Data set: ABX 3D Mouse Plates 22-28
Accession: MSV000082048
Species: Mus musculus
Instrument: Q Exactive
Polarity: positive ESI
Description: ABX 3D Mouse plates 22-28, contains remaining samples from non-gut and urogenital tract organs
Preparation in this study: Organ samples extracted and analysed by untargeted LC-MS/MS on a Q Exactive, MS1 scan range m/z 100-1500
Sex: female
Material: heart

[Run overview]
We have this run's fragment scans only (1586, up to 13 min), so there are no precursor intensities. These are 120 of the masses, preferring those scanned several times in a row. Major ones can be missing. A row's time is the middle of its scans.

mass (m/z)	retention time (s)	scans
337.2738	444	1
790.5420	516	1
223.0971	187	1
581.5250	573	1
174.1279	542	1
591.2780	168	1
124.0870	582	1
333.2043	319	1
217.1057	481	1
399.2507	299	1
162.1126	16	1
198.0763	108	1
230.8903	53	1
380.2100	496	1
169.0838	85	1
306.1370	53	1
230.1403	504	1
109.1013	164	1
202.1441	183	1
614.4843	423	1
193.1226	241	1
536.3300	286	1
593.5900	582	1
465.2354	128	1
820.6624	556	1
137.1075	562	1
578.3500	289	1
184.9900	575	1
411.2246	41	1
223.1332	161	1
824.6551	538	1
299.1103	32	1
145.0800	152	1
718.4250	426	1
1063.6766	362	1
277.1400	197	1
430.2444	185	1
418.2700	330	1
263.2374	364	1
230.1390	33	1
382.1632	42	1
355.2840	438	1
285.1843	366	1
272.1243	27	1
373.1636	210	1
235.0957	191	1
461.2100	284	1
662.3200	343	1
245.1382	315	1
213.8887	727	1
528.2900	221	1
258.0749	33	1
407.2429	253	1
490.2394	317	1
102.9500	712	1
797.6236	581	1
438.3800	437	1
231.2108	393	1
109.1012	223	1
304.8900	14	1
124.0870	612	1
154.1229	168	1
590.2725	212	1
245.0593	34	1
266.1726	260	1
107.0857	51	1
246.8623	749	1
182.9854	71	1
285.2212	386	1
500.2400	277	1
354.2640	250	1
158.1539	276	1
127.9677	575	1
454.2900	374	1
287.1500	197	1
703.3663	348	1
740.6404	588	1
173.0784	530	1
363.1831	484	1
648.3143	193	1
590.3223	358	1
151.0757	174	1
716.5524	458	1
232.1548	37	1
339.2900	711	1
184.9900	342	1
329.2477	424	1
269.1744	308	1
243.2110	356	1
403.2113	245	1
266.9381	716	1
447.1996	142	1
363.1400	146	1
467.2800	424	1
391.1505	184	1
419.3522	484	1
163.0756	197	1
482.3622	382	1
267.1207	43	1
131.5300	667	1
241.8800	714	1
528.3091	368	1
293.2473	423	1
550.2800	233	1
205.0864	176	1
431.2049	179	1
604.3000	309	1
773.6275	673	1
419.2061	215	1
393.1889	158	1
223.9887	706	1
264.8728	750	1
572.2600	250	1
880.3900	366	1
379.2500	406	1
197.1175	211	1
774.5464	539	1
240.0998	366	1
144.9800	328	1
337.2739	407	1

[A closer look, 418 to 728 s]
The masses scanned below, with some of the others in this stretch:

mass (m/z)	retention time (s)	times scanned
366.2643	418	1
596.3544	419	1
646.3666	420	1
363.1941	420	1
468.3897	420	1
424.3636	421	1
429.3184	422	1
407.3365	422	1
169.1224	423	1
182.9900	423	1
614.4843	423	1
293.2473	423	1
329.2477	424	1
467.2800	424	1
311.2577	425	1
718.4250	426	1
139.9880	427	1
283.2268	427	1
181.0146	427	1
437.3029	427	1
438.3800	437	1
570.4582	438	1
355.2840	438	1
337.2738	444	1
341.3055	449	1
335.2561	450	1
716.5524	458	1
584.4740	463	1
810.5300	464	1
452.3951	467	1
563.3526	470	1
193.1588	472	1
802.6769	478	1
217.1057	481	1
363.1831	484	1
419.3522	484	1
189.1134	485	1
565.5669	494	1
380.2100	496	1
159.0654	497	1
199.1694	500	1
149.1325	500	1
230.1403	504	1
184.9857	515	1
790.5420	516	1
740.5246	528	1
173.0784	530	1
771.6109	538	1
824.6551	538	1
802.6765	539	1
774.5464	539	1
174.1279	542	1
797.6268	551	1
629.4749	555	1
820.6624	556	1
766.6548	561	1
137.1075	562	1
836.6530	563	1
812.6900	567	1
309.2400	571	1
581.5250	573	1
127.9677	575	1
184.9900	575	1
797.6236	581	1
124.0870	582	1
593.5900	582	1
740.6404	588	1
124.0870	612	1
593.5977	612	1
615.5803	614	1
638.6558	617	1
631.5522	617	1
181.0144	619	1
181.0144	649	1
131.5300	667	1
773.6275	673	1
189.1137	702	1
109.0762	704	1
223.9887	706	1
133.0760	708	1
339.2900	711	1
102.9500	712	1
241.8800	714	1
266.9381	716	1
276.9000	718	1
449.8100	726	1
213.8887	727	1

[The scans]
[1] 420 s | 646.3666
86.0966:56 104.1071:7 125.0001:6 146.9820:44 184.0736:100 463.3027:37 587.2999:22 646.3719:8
Tentative composition C30H58NNaO10P+. Confidence 0.65.
Fragment ions: 86.0966 C5H12N+ | 104.1071 C5H14NO+ | 146.9820 C2H5NaO4P+ | 463.3027 C25H44NaO6+ (loss of C5H14NO4P) | 646.3719 precursor

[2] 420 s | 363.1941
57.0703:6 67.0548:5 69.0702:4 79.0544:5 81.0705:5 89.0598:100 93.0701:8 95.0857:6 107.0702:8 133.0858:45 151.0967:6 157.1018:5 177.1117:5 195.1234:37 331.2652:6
Ranked ion formulas (unconfirmed): C17H32O6P+, score 0.22. Small ions: 107.0702 C4H11O3+, 95.0857 C7H11+, 93.0701 C7H9+, 89.0598 C4H9O2+, 79.0544 C6H7+, 57.0703 C4H9+. Possible markers: 89.0598 (polyethylene glycol unit).

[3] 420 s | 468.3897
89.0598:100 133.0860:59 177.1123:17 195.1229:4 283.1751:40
Ion C24H54NO7+, likely [M+NH4]+ of C24H50O7; structure open. Confidence 0.90. Class: Organooxygen compounds.
Possible structures for C24H50O7 [M+NH4]+ (probability): 0.15 Hexaethylene glycol monododecyl ether, CCCCCCCCCCCCOCCOCCOCCOCCOCCOCCO | 0.05 CCCCCCCCCCC(C)OCCOCCOCCOCCOCCOCCO (in silico) | 0.04 CCCCCCCC(CCCC)OCCOCCOCCOCCOCCOCCO | 0.76 something else
Fragment ions: 195.1229 C8H19O5+ | 283.1751 C12H27O7+ (loss of C12H27N)

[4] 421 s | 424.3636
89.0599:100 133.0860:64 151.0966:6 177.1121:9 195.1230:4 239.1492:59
Likely Laureth-5, CCCCCCCCCCCCOCCOCCOCCOCCOCCO or a close isomer (C22H46O6, [M+NH4]+). Confidence 0.78.
Possible structures for C22H46O6 [M+NH4]+ (probability): 0.49 Laureth-5, CCCCCCCCCCCCOCCOCCOCCOCCOCCO | 0.17 CCCCCCCCCCC(C)OCCOCCOCCOCCOCCO | 0.09 CCCCCCCCCC(CC)OCCOCCOCCOCCOCCO | 0.04 CCCCCCCC(CCCC)OCCOCCOCCOCCOCCO | 0.21 something else
Fragment ions: 151.0966 C6H15O4+ | 195.1230 C8H19O5+ | 239.1492 C10H23O6+ (loss of C12H27N)

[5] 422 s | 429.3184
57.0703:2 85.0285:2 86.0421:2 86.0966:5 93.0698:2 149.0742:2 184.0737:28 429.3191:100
Comes out with scan 4, and together they fit one molecule, C22H46O6, as [M+NH4]+ there and [M+Na]+ here. Going by this scan only: Small ions: 93.0698 C7H9+, 86.0966 C5H12N+, 85.0285 C4H5O2+, 57.0703 C4H9+.

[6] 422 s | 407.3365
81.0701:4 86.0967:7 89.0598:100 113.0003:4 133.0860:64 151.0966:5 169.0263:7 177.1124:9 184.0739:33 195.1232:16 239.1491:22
Comes out with scan 4, and the two masses fit one molecule, C22H46O6, as [M+NH4]+ there and [M+H]+ here. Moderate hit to Laureth-5, CCCCCCCCCCCCOCCOCCOCCOCCOCCO; C22H46O6 as [M+H]+. The formula is firmer than the structure. Chain isomers are possible.
Fragment ions: 151.0966 C6H15O4+ | 195.1232 C8H19O5+ | 239.1491 C10H23O6+ (loss of C12H24)

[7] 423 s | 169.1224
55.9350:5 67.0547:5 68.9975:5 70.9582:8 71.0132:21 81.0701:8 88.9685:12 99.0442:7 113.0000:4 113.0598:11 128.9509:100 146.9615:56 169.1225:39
Ion C10H17O2+, likely [M+H]+ of C10H16O2; structure open. Some main peaks are unassigned, so the spectrum may be mixed.

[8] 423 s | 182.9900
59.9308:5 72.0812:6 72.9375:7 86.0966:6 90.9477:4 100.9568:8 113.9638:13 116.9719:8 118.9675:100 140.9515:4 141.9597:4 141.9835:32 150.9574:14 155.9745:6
Reads as inorganic or metal-containing ion. Confidence 0.80.

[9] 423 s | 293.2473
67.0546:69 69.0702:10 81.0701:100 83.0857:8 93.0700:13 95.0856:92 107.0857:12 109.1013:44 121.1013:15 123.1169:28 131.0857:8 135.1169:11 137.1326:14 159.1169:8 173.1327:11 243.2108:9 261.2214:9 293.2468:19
Tentatively the lipid FA 18:3 methyl ester (C19H32O2, [M+H]+). Confidence 0.59.
Fragment ions: 67.0546 C5H7+ | 69.0702 C5H9+ | 81.0701 C6H9+ | 83.0857 C6H11+ | 93.0700 C7H9+ | 95.0856 C7H11+ (loss of C12H22O2) | 107.0857 C8H11+ (loss of C11H22O2) | 109.1013 C8H13+ (loss of C11H20O2) | 121.1013 C9H13+ (loss of C10H20O2) | 123.1169 C9H15+ (loss of C10H18O2) | 131.0857 C10H11+ | 135.1169 C10H15+ (loss of C9H18O2) | 137.1326 C10H17+ (loss of C9H16O2) | 159.1169 C12H15+ | 243.2108 C18H27+ | 261.2214 C18H29O+ (loss of CH4O) | 293.2468 precursor

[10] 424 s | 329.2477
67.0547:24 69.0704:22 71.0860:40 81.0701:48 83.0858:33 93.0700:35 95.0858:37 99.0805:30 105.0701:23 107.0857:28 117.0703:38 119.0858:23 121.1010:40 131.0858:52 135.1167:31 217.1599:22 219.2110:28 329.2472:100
The ion is C22H33O2+. A better scan would help confirm this. Confidence 0.97.
Fragment ions: 67.0547 C5H7+ | 69.0704 C5H9+ | 71.0860 C5H11+ | 81.0701 C6H9+ | 83.0858 C6H11+ | 93.0700 C7H9+ | 95.0858 C7H11+ | 99.0805 C6H11O+ | 105.0701 C8H9+ | 107.0857 C8H11+ | 117.0703 C9H9+ | 119.0858 C9H11+ | 121.1010 C9H13+ | 131.0858 C10H11+ (loss of C12H22O2) | 135.1167 C10H15+ (loss of C12H18O2) | 217.1599 C15H21O+ (loss of C7H12O) | 219.2110 C16H27+ (loss of C6H6O2) | 329.2472 precursor

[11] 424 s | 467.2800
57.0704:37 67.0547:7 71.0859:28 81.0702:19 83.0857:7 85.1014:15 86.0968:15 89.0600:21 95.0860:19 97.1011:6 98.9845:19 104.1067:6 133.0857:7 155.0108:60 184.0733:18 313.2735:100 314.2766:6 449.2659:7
Small ions: 104.1067 C5H14NO+, 97.1011 C7H13+, 95.0860 C7H11+, 89.0600 C4H9O2+, 86.0968 C5H12N+, 85.1014 C6H13+, 83.0857 C6H11+, 81.0702 C6H9+, 71.0859 C5H11+, 67.0547 C5H7+, 57.0704 C4H9+. Possible markers: 89.0600 (polyethylene glycol unit).

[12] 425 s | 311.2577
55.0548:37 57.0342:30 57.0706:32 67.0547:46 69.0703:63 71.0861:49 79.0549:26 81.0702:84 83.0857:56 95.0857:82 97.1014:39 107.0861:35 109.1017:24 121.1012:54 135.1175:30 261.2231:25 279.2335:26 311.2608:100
Lipid MG 16:1 (C19H36O4, [M+H-H2O]+), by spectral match. Double-bond position and branching are not determined.
Fragment ions: 55.0548 C4H7+ | 57.0342 C3H5O+ | 57.0706 C4H9+ | 67.0547 C5H7+ | 69.0703 C5H9+ | 71.0861 C5H11+ | 79.0549 C6H7+ | 81.0702 C6H9+ | 83.0857 C6H11+ | 95.0857 C7H11+ | 97.1014 C7H13+ | 107.0861 C8H11+ | 109.1017 C8H13+ | 121.1012 C9H13+ (loss of C10H22O3) | 135.1175 C10H15+ (loss of C9H20O3) | 311.2608 precursor

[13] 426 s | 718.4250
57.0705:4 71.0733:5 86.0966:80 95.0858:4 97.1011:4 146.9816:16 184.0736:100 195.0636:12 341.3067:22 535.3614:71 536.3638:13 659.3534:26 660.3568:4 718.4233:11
Tentative composition C34H66NNaO11P+. Confidence 0.84.
Fragment ions: 57.0705 C4H9+ | 86.0966 C5H12N+ | 95.0858 C7H11+ | 97.1011 C7H13+ | 146.9816 C2H5NaO4P+ | 195.0636 C8H12NaO4+ | 341.3067 C21H41O3+ | 535.3614 C29H52NaO7+ (loss of C5H14NO4P) | 659.3534 C31H57NaO11P+ (loss of C3H9N) | 718.4233 precursor

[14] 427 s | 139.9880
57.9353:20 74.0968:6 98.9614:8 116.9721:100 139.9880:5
Reads as inorganic or metal-containing ion. A better scan would help confirm this. Confidence 0.78.

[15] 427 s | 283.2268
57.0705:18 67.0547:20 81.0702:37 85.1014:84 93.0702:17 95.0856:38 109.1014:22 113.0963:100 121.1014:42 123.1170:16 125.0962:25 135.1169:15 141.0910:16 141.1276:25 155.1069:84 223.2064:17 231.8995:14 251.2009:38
Tentatively the lipid FA 16:2;O methyl ester (C17H30O3, [M+H]+). Confidence 0.60.
Fragment ions: 57.0705 C4H9+ | 67.0547 C5H7+ | 81.0702 C6H9+ | 85.1014 C6H13+ (loss of C11H18O3) | 93.0702 C7H9+ (loss of C10H22O3) | 95.0856 C7H11+ (loss of C10H20O3) | 109.1014 C8H13+ (loss of C9H18O3) | 113.0963 C7H13O+ (loss of C10H18O2) | 121.1014 C9H13+ (loss of C8H18O3) | 123.1170 C9H15+ (loss of C8H16O3) | 125.0962 C8H13O+ (loss of C9H18O2) | 135.1169 C10H15+ (loss of C7H16O3) | 141.0910 C8H13O2+ (loss of C9H18O) | 141.1276 C9H17O+ (loss of C8H14O2) | 155.1069 C9H15O2+ (loss of C8H16O) | 223.2064 C15H27O+ (loss of C2H4O2) | 251.2009 C16H27O2+ (loss of CH4O)

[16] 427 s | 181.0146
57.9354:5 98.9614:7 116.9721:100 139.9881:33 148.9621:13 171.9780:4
Reads as inorganic or metal-containing ion. Confidence 0.80.

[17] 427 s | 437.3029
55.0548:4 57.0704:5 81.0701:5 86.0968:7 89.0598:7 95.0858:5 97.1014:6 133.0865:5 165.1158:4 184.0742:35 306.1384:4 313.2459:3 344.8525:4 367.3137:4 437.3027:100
Small ions: 133.0865 C6H13O3+, 97.1014 C7H13+, 95.0858 C7H11+, 89.0598 C4H9O2+, 86.0968 C5H12N+, 81.0701 C6H9+, 57.0704 C4H9+, 55.0548 C4H7+. Possible markers: 89.0598 (polyethylene glycol unit).

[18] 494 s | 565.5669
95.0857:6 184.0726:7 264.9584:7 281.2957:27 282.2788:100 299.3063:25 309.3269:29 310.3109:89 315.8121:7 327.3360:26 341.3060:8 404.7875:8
Likely N-[2-(hexadecanoylamino)ethyl]octadecanamide, CCCCCCCCCCCCCCCCCC(=O)NCCNC(=O)CCCCCCCCCCCCCCC or a close isomer (C36H72N2O2, [M+H]+). Confidence 0.73.
Fragment ions: 95.0857 C7H11+ | 281.2957 C18H37N2+ | 282.2788 C18H36NO+ | 299.3063 C18H39N2O+ | 309.3269 C20H41N2+ | 310.3109 C20H40NO+

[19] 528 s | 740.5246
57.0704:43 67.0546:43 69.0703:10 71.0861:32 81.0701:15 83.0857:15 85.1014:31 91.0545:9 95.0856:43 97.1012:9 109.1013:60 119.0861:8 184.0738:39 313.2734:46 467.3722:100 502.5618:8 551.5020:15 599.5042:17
Tentative composition C41H75NO8P+. Confidence 0.58. Class: Glycerophospholipids.
Fragment ions: 57.0704 C4H9+ | 67.0546 C5H7+ | 69.0703 C5H9+ | 71.0861 C5H11+ | 81.0701 C6H9+ | 83.0857 C6H11+ | 85.1014 C6H13+ | 91.0545 C7H7+ | 95.0856 C7H11+ | 97.1012 C7H13+ | 109.1013 C8H13+ | 119.0861 C9H11+ | 184.0738 C5H15NO4P+ | 313.2734 C19H37O3+ | 467.3722 C28H51O5+ | 551.5020 C35H67O4+ (loss of C6H8NO4P) | 599.5042 C39H67O4+ (loss of C2H8NO4P)

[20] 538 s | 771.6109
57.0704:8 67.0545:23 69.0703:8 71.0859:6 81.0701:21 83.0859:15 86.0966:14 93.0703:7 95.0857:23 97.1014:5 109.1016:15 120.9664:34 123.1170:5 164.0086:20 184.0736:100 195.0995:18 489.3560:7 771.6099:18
Small ions: 123.1170 C9H15+, 109.1016 C8H13+, 97.1014 C7H13+, 95.0857 C7H11+, 93.0703 C7H9+, 86.0966 C5H12N+, 83.0859 C6H11+, 81.0701 C6H9+, 71.0859 C5H11+, 69.0703 C5H9+, 67.0545 C5H7+, 57.0704 C4H9+.

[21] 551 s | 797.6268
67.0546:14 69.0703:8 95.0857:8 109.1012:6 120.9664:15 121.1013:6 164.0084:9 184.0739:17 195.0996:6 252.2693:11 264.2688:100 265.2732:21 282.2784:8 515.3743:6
Tentative composition C48H86NaO7+. This ion alone may not settle the call. Some main peaks are unassigned, so the spectrum may be mixed.

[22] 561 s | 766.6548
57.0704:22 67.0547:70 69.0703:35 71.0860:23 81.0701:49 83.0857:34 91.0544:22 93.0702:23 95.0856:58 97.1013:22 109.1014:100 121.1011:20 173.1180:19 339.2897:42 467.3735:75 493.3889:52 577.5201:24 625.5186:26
Tentative composition C46H88NO7+.
Fragment ions: 57.0704 C4H9+ | 67.0547 C5H7+ | 69.0703 C5H9+ | 71.0860 C5H11+ | 81.0701 C6H9+ | 83.0857 C6H11+ | 91.0544 C7H7+ | 93.0702 C7H9+ | 95.0856 C7H11+ | 97.1013 C7H13+ | 109.1014 C8H13+ | 121.1011 C9H13+ | 173.1180 C9H17O3+ | 339.2897 C21H39O3+ | 467.3735 C28H51O5+ | 493.3889 C30H53O5+ | 577.5201 C37H69O4+ (loss of C9H19NO3)

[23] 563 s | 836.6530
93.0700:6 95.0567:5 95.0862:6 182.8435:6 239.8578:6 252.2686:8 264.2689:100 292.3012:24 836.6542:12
Small ions: 95.0862 C7H11+, 93.0700 C7H9+.

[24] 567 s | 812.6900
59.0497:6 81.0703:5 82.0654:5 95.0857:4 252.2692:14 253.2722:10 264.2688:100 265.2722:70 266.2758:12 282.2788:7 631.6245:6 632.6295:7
Likely the lipid HexCer 42:2;O2 (C48H91NO8, [M+H]+). The selected precursor is its M+2 isotope peak. Confidence 0.74.

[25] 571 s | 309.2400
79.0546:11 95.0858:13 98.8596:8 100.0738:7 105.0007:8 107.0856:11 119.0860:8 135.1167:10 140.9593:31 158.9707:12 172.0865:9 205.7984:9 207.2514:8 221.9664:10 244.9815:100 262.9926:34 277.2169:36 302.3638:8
Small ions: 107.0856 C8H11+, 95.0858 C7H11+, 79.0546 C6H7+.

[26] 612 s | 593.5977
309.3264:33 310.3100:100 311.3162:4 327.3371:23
Likely CCCCCCCCCCCCCCCCCC(=O)NCCNC(=O)CCCCCCCCCCCCCCCCC or a close isomer (C38H76N2O2, [M+H]+). Confidence 0.75.
Fragment ions: 309.3264 C20H41N2+ | 310.3100 C20H40NO+ | 327.3371 C20H43N2O+

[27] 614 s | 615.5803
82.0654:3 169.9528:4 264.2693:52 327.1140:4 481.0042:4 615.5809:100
Comes out with scan 26, and together they fit one molecule, C38H76N2O2, as [M+H]+ there and [M+Na]+ here. Likely CCCCCCCCCCCCCCCCCC(=O)NCCNC(=O)CCCCCCCCCCCCCCCCC or a close isomer (C38H76N2O2, [M+Na]+). This ion alone may not settle the call. Confidence 0.71.
Fragment ions: 82.0654 C5H8N+ | 264.2693 C18H34N+ | 615.5809 precursor

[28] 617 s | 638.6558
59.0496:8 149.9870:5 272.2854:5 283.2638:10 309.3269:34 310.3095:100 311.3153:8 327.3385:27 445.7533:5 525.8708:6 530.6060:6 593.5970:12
Neutral losses: C2H7N to 593.5970. Small ions: 59.0496 C3H7O+.

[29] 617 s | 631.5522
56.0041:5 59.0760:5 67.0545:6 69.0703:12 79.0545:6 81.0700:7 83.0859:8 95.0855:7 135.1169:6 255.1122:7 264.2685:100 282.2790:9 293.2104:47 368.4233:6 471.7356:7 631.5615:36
Elutes with scan 26, and together they fit one molecule, C38H76N2O2, as [M+H]+ there and [M+K]+ here. Without that clue: Ranked ion formulas (unconfirmed): C38H71N4O3+, score 0.09. Small ions: 135.1169 C10H15+, 95.0855 C7H11+, 83.0859 C6H11+, 81.0700 C6H9+, 79.0545 C6H7+, 69.0703 C5H9+, 67.0545 C5H7+.

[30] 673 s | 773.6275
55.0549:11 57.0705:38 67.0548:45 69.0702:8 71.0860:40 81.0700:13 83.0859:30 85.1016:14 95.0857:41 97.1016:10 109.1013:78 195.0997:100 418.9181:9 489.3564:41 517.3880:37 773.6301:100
Small ions: 109.1013 C8H13+, 97.1016 C7H13+, 95.0857 C7H11+, 85.1016 C6H13+, 83.0859 C6H11+, 81.0700 C6H9+, 71.0860 C5H11+, 69.0702 C5H9+, 67.0548 C5H7+, 57.0705 C4H9+, 55.0549 C4H7+.

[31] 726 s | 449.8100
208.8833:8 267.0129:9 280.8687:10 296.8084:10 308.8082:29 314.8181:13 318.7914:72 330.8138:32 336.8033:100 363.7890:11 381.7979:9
Reads as inorganic or metal-containing ion. Confidence 0.80.

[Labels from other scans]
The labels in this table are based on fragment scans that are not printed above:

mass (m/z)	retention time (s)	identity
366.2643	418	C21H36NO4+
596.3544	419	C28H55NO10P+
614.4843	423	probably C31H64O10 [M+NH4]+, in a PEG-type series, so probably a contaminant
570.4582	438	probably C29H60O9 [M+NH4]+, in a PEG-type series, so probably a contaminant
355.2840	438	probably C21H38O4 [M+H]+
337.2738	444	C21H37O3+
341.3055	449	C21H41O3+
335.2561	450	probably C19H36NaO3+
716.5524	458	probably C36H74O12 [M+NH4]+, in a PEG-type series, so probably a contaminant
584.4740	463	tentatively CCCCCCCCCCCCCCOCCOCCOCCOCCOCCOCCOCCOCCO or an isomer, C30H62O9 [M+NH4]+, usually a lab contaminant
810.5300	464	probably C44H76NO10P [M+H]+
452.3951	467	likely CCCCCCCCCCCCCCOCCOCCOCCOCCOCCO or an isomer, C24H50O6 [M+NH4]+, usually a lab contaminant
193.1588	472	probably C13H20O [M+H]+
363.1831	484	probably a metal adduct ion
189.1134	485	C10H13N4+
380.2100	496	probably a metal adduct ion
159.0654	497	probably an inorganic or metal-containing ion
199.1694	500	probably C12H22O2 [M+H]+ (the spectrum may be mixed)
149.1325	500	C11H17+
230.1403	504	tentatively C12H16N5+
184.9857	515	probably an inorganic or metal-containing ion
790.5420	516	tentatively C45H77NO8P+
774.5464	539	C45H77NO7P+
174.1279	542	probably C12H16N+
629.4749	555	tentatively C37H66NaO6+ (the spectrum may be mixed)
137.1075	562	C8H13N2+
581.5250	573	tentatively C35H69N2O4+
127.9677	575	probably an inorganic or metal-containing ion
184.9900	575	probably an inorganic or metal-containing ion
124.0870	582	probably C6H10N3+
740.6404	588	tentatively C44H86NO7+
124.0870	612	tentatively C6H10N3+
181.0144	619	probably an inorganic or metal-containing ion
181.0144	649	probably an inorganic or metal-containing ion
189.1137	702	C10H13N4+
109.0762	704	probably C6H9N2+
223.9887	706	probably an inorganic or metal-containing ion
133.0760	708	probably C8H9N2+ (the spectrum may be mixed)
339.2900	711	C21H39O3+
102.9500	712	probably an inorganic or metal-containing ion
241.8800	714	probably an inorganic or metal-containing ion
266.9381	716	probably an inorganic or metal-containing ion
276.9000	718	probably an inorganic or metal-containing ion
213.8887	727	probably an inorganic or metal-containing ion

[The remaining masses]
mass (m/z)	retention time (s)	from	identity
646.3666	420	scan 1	tentatively C30H58NNaO10P+
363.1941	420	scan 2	unlabelled
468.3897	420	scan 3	probably C24H50O7 [M+NH4]+, in a PEG-type series, so probably a contaminant
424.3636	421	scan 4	likely Laureth-5 or an isomer, C22H46O6 [M+NH4]+, usually a lab contaminant
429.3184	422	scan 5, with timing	probably [M+Na]+ of the molecule that gives 424.3636 (likely Laureth-5 or an isomer), usually a lab contaminant
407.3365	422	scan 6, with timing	probably [M+H]+ of the molecule that gives 424.3636 (likely Laureth-5 or an isomer), usually a lab contaminant
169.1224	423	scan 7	probably C10H16O2 [M+H]+ (the spectrum may be mixed)
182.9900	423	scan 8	probably an inorganic or metal-containing ion
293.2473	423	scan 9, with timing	tentatively FA 18:3 methyl ester, C19H32O2 [M+H]+, though it may just be [M+H-2H2O]+ of the molecule that gives 311.2577 (putatively MG 16:1)
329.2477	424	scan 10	probably C22H33O2+
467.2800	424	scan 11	unlabelled
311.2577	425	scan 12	putatively MG 16:1, C19H36O4 [M+H-H2O]+
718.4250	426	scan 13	tentatively C34H66NNaO11P+
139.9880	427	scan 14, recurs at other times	probably an inorganic or metal-containing ion (perhaps background, or a peak's tail)
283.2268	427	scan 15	tentatively FA 16:2;O methyl ester, C17H30O3 [M+H]+
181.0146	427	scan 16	probably an inorganic or metal-containing ion
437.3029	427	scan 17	unlabelled
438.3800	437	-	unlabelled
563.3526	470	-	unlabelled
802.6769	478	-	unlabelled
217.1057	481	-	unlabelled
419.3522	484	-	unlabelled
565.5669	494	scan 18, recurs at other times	likely N-[2-(hexadecanoylamino)ethyl]octadecanamide or an isomer, C36H72N2O2 [M+H]+, usually a lab contaminant (perhaps background, or a peak's tail)
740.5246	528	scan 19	tentatively C41H75NO8P+
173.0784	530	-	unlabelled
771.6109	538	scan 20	unlabelled
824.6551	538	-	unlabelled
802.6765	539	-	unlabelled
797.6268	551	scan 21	tentatively C48H86NaO7+ (the spectrum may be mixed)
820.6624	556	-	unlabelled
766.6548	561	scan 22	tentatively C46H88NO7+
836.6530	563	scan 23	unlabelled
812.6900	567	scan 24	perhaps an isotope peak of C48H92NO8+
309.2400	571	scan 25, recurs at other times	unlabelled (perhaps background, or a peak's tail)
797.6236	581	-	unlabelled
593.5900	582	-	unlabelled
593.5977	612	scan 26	likely CCCCCCCCCCCCCCCCCC(=O)NCCNC(=O)CCCCCCCCCCCCCCCCC or an isomer, C38H76N2O2 [M+H]+, usually a lab contaminant
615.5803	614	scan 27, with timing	probably [M+Na]+ of the molecule that gives 593.5977 (C38H76N2O2), usually a lab contaminant
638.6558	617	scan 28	unlabelled
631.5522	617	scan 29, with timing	probably [M+K]+ of the molecule that gives 593.5977 (C38H76N2O2), usually a lab contaminant
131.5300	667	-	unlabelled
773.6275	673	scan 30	unlabelled
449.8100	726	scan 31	probably an inorganic or metal-containing ion

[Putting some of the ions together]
- At 421 s, 3 masses probably come from one molecule, likely Laureth-5 or an isomer (C22H46O6), usually a lab contaminant: 424.3636 [M+NH4]+, 407.3365 [M+H]+ and 429.3184 [M+Na]+.
- At 612 s, 3 masses probably come from one molecule, likely CCCCCCCCCCCCCCCCCC(=O)NCCNC(=O)CCCCCCCCCCCCCCCCC or an isomer (C38H76N2O2), usually a lab contaminant: 593.5977 [M+H]+, 615.5803 [M+Na]+ and 631.5522 [M+K]+.